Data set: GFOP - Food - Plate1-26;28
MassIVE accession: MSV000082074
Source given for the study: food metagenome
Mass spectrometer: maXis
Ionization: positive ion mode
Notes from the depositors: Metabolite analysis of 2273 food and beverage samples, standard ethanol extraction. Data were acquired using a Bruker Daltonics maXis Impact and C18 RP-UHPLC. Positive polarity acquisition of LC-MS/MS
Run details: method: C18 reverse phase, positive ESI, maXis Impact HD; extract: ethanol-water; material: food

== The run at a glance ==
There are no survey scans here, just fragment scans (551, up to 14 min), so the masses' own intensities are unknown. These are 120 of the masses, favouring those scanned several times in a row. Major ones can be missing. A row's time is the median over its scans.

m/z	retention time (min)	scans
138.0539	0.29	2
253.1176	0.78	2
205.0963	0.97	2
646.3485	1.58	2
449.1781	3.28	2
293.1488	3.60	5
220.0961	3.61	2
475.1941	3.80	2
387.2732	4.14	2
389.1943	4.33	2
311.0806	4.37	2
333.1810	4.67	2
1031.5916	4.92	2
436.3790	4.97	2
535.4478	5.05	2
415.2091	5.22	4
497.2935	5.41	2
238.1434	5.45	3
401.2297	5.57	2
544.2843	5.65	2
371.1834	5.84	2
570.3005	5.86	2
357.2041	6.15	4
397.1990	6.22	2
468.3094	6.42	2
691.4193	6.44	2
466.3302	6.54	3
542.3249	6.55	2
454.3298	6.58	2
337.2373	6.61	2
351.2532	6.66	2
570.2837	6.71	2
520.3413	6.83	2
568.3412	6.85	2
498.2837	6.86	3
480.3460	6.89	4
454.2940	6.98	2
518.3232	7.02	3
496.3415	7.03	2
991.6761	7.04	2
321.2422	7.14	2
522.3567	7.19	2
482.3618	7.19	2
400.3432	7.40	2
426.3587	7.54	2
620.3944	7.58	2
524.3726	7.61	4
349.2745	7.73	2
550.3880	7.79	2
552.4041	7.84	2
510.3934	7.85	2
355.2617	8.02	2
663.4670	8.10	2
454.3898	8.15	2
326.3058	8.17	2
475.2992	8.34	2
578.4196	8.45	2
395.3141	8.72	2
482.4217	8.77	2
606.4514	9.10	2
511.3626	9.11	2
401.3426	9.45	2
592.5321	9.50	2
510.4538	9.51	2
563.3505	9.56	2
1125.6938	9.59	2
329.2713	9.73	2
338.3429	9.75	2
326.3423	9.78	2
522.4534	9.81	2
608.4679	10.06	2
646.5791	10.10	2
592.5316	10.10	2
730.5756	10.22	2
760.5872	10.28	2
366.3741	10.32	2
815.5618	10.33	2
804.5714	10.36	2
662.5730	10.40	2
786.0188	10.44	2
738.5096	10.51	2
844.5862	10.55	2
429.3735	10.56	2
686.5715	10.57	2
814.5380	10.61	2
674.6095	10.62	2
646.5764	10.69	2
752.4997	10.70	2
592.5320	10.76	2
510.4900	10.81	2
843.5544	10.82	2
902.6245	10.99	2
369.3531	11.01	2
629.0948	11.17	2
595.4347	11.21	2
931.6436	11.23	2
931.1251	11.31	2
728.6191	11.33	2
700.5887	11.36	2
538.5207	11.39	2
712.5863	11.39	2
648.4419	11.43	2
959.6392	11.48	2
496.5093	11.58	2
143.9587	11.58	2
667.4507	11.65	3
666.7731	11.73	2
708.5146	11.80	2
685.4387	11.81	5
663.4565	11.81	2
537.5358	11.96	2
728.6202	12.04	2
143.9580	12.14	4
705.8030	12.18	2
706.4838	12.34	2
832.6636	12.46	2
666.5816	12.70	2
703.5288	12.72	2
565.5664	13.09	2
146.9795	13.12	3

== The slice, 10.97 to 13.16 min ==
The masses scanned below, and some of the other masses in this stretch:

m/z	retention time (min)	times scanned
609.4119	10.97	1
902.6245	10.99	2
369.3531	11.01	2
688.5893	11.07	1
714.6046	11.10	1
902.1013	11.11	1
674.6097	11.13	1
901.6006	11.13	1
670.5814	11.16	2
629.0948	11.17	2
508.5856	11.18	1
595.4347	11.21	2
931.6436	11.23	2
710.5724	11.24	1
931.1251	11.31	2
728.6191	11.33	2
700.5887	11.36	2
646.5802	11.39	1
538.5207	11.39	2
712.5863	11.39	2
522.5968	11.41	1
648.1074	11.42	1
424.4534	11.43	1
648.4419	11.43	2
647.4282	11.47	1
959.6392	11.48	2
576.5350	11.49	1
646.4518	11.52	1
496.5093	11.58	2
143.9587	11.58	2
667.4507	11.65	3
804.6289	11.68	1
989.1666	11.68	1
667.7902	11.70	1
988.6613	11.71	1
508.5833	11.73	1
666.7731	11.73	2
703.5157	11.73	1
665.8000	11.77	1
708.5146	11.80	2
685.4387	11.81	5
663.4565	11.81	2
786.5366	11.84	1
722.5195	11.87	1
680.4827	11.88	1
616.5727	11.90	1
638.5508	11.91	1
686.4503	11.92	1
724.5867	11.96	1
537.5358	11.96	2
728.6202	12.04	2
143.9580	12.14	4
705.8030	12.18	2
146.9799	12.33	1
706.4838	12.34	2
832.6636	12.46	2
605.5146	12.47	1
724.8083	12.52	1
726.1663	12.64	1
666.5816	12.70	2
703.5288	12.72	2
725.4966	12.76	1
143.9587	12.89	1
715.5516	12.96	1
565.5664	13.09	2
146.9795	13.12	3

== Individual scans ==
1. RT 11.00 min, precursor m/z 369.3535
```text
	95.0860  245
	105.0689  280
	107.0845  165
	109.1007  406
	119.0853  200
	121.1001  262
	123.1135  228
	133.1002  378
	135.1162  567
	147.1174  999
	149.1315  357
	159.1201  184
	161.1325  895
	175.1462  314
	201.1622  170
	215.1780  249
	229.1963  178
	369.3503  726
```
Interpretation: Ion formula C27H45+; adduct and structure open. (p = 1.00). Class: Steroids and steroid derivatives.
Fragment ions:
95.0860: C7H11+
105.0689: C8H9+
107.0845: C8H11+
109.1007: C8H13+
119.0853: C9H11+
121.1001: C9H13+
133.1002: C10H13+
135.1162: C10H15+
149.1315: C11H17+
161.1325: C12H17+
201.1622: C15H21+
215.1780: C16H23+
369.3503: C27H45+ (precursor)

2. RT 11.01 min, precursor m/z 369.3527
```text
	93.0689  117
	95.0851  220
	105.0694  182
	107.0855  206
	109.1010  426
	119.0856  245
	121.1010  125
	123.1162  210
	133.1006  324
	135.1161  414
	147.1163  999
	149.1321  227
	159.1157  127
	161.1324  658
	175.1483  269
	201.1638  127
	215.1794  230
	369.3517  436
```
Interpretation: Ion formula C27H45+; adduct and structure open. (p = 1.00). Class: Steroids and steroid derivatives.
Fragment ions:
93.0689: C7H9+
95.0851: C7H11+
105.0694: C8H9+
107.0855: C8H11+
109.1010: C8H13+
119.0856: C9H11+
121.1010: C9H13+
123.1162: C9H15+
133.1006: C10H13+
135.1161: C10H15+
147.1163: C11H15+
149.1321: C11H17+
159.1157: C12H15+
161.1324: C12H17+
175.1483: C13H19+
201.1638: C15H21+
215.1794: C16H23+
369.3517: C27H45+ (precursor)

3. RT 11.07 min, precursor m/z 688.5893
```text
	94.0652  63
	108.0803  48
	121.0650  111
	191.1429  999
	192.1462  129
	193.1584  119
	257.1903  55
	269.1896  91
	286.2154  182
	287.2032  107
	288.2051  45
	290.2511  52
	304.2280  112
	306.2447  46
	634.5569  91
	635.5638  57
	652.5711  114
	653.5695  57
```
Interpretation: Ion formula C43H78NO5+; adduct and structure open. (p = 0.92).
Fragment ions:
121.0650: C8H9O+
191.1429: C13H19O+
193.1584: C13H21O+
257.1903: C18H25O+
269.1896: C19H25O+
286.2154: C19H28NO+
304.2280: C19H30NO2+
634.5569: C43H72NO2+

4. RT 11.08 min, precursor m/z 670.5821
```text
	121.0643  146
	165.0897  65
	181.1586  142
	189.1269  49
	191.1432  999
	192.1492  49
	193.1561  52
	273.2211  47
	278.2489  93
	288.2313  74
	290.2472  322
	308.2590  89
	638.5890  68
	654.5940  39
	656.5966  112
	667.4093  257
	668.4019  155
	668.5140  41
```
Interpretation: Ion formula probably C43H76NO4+. Another ion of the same compound would help confirm this. (p = 0.57).
Fragment ions:
121.0643: C8H9O+
165.0897: C10H13O2+
181.1586: C12H21O+
189.1269: C13H17O+
191.1432: C13H19O+
273.2211: C19H29O+
288.2313: C19H30NO+
290.2472: C19H32NO+
308.2590: C19H34NO2+

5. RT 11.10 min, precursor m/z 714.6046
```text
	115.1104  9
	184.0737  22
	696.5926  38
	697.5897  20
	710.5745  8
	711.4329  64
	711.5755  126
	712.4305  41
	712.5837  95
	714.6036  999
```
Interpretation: Ion formula probably C45H80NO5+.

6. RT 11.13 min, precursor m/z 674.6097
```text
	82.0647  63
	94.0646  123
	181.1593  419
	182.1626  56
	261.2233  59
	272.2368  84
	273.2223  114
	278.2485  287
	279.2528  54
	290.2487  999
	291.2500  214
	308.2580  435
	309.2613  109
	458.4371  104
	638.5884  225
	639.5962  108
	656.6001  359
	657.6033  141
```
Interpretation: Likely the lipid Cer 43:4;O3 (C43H79NO4, [M+H]+). (p = 0.77).
Fragment ions:
82.0647: C5H8N+
94.0646: C6H8N+
272.2368: C19H30N+
278.2485: C18H32NO+
290.2487: C19H32NO+
308.2580: C19H34NO2+
638.5884: C43H76NO2+
639.5962: C43H77NO2+•

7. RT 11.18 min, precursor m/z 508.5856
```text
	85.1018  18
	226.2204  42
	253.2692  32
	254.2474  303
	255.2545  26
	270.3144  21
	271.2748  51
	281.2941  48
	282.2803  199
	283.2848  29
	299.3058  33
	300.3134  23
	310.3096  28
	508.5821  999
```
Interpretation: Ion formula probably C35H74N+. A better scan would help confirm this.

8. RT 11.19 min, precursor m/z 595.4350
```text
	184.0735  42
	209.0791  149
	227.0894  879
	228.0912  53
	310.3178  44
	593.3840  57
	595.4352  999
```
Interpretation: Ion formula probably C36H60NaO5+. (p = 0.59). Class: Steroids and steroid derivatives.
Fragment ions:
209.0791: C11H13O4+
595.4352: C36H60NaO5+ (precursor)

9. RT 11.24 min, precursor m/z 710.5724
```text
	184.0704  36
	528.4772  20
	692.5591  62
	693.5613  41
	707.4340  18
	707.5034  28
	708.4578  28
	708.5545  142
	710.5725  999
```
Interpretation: Ion formula probably C45H76NO5+.

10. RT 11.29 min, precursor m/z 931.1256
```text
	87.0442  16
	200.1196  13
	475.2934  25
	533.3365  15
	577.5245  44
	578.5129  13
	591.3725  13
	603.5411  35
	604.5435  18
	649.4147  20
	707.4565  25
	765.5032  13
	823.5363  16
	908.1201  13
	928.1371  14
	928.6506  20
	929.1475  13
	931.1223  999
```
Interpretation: Fragments with one fitting formula: 87.0442 C4H7O2+.

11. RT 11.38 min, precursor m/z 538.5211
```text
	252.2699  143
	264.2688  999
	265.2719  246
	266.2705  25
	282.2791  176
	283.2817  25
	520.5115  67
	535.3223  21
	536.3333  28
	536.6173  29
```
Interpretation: Lipid: Cer 18:1;O2/16:0 (C34H67NO3, [M+H]+).
Fragment ions:
264.2688: C18H34N+
282.2791: C18H36NO+

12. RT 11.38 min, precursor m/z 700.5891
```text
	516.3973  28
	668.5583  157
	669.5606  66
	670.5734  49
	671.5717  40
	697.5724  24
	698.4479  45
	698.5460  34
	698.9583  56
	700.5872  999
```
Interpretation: Losses from the precursor: CH2O to 670.5734, CH4O to 668.5583.

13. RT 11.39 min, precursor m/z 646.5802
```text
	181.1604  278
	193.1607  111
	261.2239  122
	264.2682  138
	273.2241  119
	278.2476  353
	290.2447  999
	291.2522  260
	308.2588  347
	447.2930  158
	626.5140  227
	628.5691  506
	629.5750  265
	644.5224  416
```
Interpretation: A weak lead: Cer 41:4;O3, C41H75NO4, [M+H]+. (p = 0.53).
Fragment ions:
264.2682: C18H34N+
278.2476: C18H32NO+
291.2522: C16H35O4+
308.2588: C19H34NO2+
629.5750: C41H75NO3+•

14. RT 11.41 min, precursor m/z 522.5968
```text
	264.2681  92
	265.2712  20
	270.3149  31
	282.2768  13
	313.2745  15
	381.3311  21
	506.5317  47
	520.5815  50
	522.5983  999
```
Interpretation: C36H76N+; most likely C36H75N as [M+H]+. No structure assigned.

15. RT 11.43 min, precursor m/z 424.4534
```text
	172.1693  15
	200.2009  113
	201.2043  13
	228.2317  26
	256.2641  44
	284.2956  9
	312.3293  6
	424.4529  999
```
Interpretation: C28H58NO+; most likely C28H57NO as [M+H]+. No structure assigned. (p = 0.98). Class: Fatty Acyls.
Fragment ions:
172.1693: C10H22NO+
200.2009: C12H26NO+
228.2317: C14H30NO+
256.2641: C16H34NO+
284.2956: C18H38NO+
424.4529: C28H58NO+ (precursor)
Chance of each structure for C28H57NO [M+H]+:
N-hexadecyldodecanamide, CCCCCCCCCCCCCCCCNC(=O)CCCCCCCCCCC, p=46%
N-dodecylhexadecanamide, CCCCCCCCCCCCCCCC(=O)NCCCCCCCCCCCC, p=14%
N-octadecyldecanamide, CCCCCCCCCCCCCCCCCCNC(=O)CCCCCCCCC, p=7%
N-octylicosanamide, CCCCCCCCCCCCCCCCCCCC(=O)NCCCCCCCC, p=4%
N-tetradecyltetradecanamide, CCCCCCCCCCCCCCNC(=O)CCCCCCCCCCCCC, p=3%
not listed, p=26%

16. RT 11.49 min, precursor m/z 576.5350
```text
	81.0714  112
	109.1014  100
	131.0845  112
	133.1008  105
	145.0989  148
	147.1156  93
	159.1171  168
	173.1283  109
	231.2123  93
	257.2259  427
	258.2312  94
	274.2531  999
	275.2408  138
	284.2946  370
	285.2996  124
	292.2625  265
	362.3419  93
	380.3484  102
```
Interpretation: C37H70NO3+; most likely C37H69NO3 as [M+H]+. No structure assigned. (p = 0.94). Class: Sphingolipids.
Fragment ions:
109.1014: C8H13+
131.0845: C10H11+
133.1008: C10H13+
147.1156: C11H15+
159.1171: C12H15+
257.2259: C19H29+
274.2531: C19H32N+
284.2946: C18H38NO+
292.2625: C19H34NO+
362.3419: C24H44NO+

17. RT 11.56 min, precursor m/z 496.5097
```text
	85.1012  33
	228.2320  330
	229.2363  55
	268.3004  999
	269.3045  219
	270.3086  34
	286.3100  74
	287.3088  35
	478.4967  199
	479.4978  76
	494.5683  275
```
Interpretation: Tentatively N-(3-hydroxyoctadecan-2-yl)tetradecanamide, CCCCCCCCCCCCCCCC(O)C(C)NC(=O)CCCCCCCCCCCCC or a related isomer (C32H65NO2, [M+H]+). (p = 0.70).
Fragment ions:
228.2320: C14H30NO+
268.3004: C18H38N+
286.3100: C18H40NO+
478.4967: C32H64NO+

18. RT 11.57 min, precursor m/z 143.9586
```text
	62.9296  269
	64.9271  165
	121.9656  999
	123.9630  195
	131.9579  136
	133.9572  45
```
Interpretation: Likely inorganic or metal-containing ion. (p = 0.80)

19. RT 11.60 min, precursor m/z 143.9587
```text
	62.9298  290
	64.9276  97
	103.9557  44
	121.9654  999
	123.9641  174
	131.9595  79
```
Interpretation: Likely inorganic or metal-containing ion. (p = 0.80)

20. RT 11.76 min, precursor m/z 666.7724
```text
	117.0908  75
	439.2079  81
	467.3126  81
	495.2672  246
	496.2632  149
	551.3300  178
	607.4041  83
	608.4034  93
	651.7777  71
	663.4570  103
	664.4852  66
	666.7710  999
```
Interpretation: Likely inorganic or metal-containing ion. A better scan would help confirm this. (p = 0.63)

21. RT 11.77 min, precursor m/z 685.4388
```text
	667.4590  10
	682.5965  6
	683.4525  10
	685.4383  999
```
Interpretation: Ion formula C42H63NaO4P+; adduct and structure open. Another ion of the same compound would help confirm this.

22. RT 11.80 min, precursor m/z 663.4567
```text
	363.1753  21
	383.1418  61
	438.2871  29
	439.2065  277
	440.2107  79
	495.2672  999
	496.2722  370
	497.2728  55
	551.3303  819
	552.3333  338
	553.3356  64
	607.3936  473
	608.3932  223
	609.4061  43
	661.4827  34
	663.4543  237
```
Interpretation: Level 2: Tris(2,4-di-tert-butylphenyl)phosphate | C42H63O4P | [M+H]+ | CC(C)(C)c1ccc(OP(=O)(Oc2ccc(C(C)(C)C)cc2C(C)(C)C)Oc2ccc(C(C)(C)C)cc2C(C)(C)C)c(C(C)(C)C)c1. Class: Organic phosphoric acids and derivatives.
Fragment ions:
383.1418: C22H24O4P+
495.2672: C30H40O4P+
608.3932: C38H57O4P+•
663.4543: C42H64O4P+ (precursor)

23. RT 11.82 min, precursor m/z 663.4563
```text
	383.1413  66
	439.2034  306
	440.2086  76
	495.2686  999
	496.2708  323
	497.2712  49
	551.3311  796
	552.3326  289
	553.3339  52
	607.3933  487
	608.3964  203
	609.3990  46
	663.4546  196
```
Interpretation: Ion formula C42H64O4P+; adduct and structure open.

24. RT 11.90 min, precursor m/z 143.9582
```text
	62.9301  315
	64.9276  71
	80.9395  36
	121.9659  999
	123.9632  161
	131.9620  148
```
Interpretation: Likely inorganic or metal-containing ion. (p = 0.80)

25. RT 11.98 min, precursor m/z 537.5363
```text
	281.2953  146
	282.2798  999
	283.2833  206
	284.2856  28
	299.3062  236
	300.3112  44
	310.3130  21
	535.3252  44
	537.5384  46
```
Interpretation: Tentatively N-[2-(hexadecanoylamino)ethyl]hexadecanamide, CCCCCCCCCCCCCCCC(=O)NCCNC(=O)CCCCCCCCCCCCCCC or a related isomer (C34H68N2O2, [M+H]+). (p = 0.68). Class: Fatty Acyls.
Fragment ions:
281.2953: C18H37N2+
282.2798: C18H36NO+
299.3062: C18H39N2O+
537.5384: C34H69N2O2+ (precursor)

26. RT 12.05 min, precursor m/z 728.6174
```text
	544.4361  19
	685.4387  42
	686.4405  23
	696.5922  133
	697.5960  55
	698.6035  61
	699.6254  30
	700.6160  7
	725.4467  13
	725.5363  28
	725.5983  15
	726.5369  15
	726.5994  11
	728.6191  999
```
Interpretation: Losses from the precursor: CH2O to 698.6035. Formula candidates: C46H82NO5+ 0.12.

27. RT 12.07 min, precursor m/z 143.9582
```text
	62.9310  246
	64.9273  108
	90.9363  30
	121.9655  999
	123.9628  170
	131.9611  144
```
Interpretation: Likely inorganic or metal-containing ion. (p = 0.80)

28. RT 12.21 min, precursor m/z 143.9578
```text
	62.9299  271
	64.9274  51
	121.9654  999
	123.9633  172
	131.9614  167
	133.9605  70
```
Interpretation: Likely inorganic or metal-containing ion. (p = 0.80)

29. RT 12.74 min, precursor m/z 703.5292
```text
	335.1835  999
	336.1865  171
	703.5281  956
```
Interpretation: Tentatively CCCCCC=CCCCCCCCC(=O)OC(COC(=O)CCCCCCCCCCCCCCCCCC)COP(=O)(O)OCC or a related isomer (C39H75O8P, [M+H]+). (p = 0.52). Class: Glycerophospholipids. Another ion of the same compound would help confirm this.
Fragment ions:
335.1835: C19H27O5+
703.5281: C39H76O8P+ (precursor)

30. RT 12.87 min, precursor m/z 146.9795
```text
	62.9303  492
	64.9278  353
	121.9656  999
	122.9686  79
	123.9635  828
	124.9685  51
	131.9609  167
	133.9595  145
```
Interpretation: Likely inorganic or metal-containing ion. (p = 0.80)

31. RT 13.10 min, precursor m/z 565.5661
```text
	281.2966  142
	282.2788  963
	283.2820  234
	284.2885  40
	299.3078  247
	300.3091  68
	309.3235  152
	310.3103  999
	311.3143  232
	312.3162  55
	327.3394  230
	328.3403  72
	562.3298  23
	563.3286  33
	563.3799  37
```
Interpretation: Ion formula probably C36H73N2O2+. The call may need more than this one scan. (p = 0.76).
Fragment ions:
282.2788: C18H36NO+
309.3235: C20H41N2+
310.3103: C20H40NO+
Chance of each structure for C36H72N2O2 [M+H]+:
N-[2-(hexadecanoylamino)ethyl]octadecanamide, CCCCCCCCCCCCCCCCCC(=O)NCCNC(=O)CCCCCCCCCCCCCCC, p=11%
CCCCCCCCCCCCCCCC(=O)NCCN(CC)C(=O)CCCCCCCCCCCCCCC (in silico), p=5%
not listed, p=84%

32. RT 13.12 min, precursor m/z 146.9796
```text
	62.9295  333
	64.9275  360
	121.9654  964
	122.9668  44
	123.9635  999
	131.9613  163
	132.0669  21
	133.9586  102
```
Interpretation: Likely inorganic or metal-containing ion. (p = 0.80)

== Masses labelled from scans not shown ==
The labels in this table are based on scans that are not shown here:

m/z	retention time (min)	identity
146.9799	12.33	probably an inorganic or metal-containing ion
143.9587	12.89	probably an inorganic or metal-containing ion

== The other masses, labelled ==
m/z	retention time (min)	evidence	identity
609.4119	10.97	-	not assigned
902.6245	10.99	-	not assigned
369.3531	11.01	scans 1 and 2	C27H45+
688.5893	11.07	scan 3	C43H78NO5+
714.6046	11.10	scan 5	tentatively C45H80NO5+
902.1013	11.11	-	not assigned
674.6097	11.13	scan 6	likely Cer 43:4;O3, C43H79NO4 [M+H]+
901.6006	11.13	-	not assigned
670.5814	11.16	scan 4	tentatively C43H76NO4+
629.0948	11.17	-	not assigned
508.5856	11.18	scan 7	tentatively C35H74N+
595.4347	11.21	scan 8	tentatively C36H60NaO5+
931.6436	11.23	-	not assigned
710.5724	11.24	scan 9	tentatively C45H76NO5+
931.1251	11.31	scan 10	not assigned
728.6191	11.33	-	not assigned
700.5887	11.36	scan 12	not assigned
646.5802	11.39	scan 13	tentatively Cer 41:4;O3, C41H75NO4 [M+H]+
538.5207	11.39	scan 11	Cer 18:1;O2/16:0, C34H67NO3 [M+H]+
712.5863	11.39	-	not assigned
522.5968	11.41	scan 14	probably C36H75N [M+H]+
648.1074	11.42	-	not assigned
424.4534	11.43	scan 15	probably C28H57NO [M+H]+
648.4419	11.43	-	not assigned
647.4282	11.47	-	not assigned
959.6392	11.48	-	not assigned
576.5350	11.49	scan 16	probably C37H69NO3 [M+H]+
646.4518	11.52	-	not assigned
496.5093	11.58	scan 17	tentatively N-(3-hydroxyoctadecan-2-yl)tetradecanamide or an isomer, C32H65NO2 [M+H]+
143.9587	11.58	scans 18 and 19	probably an inorganic or metal-containing ion
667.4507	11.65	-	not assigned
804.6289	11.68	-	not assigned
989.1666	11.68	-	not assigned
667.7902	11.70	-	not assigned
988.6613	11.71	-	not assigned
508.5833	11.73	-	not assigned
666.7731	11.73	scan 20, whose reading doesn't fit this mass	not assigned
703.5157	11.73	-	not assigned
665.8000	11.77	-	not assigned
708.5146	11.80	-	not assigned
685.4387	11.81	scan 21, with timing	probably [M+Na]+ of the molecule that gives 663.4565 (putatively Tris(2,4-di-tert-butylphenyl)phosphate), usually a lab contaminant
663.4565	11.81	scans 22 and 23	putatively Tris(2,4-di-tert-butylphenyl)phosphate, C42H63O4P [M+H]+, usually a lab contaminant
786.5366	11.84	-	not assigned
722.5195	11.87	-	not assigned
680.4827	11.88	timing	probably [M+NH4]+ of the molecule that gives 663.4565 (putatively Tris(2,4-di-tert-butylphenyl)phosphate), usually a lab contaminant
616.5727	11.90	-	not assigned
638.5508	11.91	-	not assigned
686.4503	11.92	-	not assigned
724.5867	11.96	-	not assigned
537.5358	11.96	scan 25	tentatively N-[2-(hexadecanoylamino)ethyl]hexadecanamide or an isomer, C34H68N2O2 [M+H]+, usually a lab contaminant
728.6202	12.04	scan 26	not assigned
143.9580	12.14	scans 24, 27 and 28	probably an inorganic or metal-containing ion
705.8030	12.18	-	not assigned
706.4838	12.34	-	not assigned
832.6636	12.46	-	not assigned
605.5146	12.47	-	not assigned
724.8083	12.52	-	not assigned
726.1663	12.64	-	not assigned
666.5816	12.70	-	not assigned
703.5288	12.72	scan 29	tentatively CCCCCC=CCCCCCCCC(=O)OC(COC(=O)CCCCCCCCCCCCCCCCCC)COP(=O)(O)OCC or an isomer, C39H75O8P [M+H]+
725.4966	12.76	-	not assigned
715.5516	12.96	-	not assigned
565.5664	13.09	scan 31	tentatively C36H73N2O2+
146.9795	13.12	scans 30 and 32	probably an inorganic or metal-containing ion

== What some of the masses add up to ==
- At 11.81 min, 3 masses probably come from one molecule, putatively Tris(2,4-di-tert-butylphenyl)phosphate (C42H63O4P), usually a lab contaminant: 663.4565 [M+H]+, 685.4387 [M+Na]+ and 680.4827 [M+NH4]+.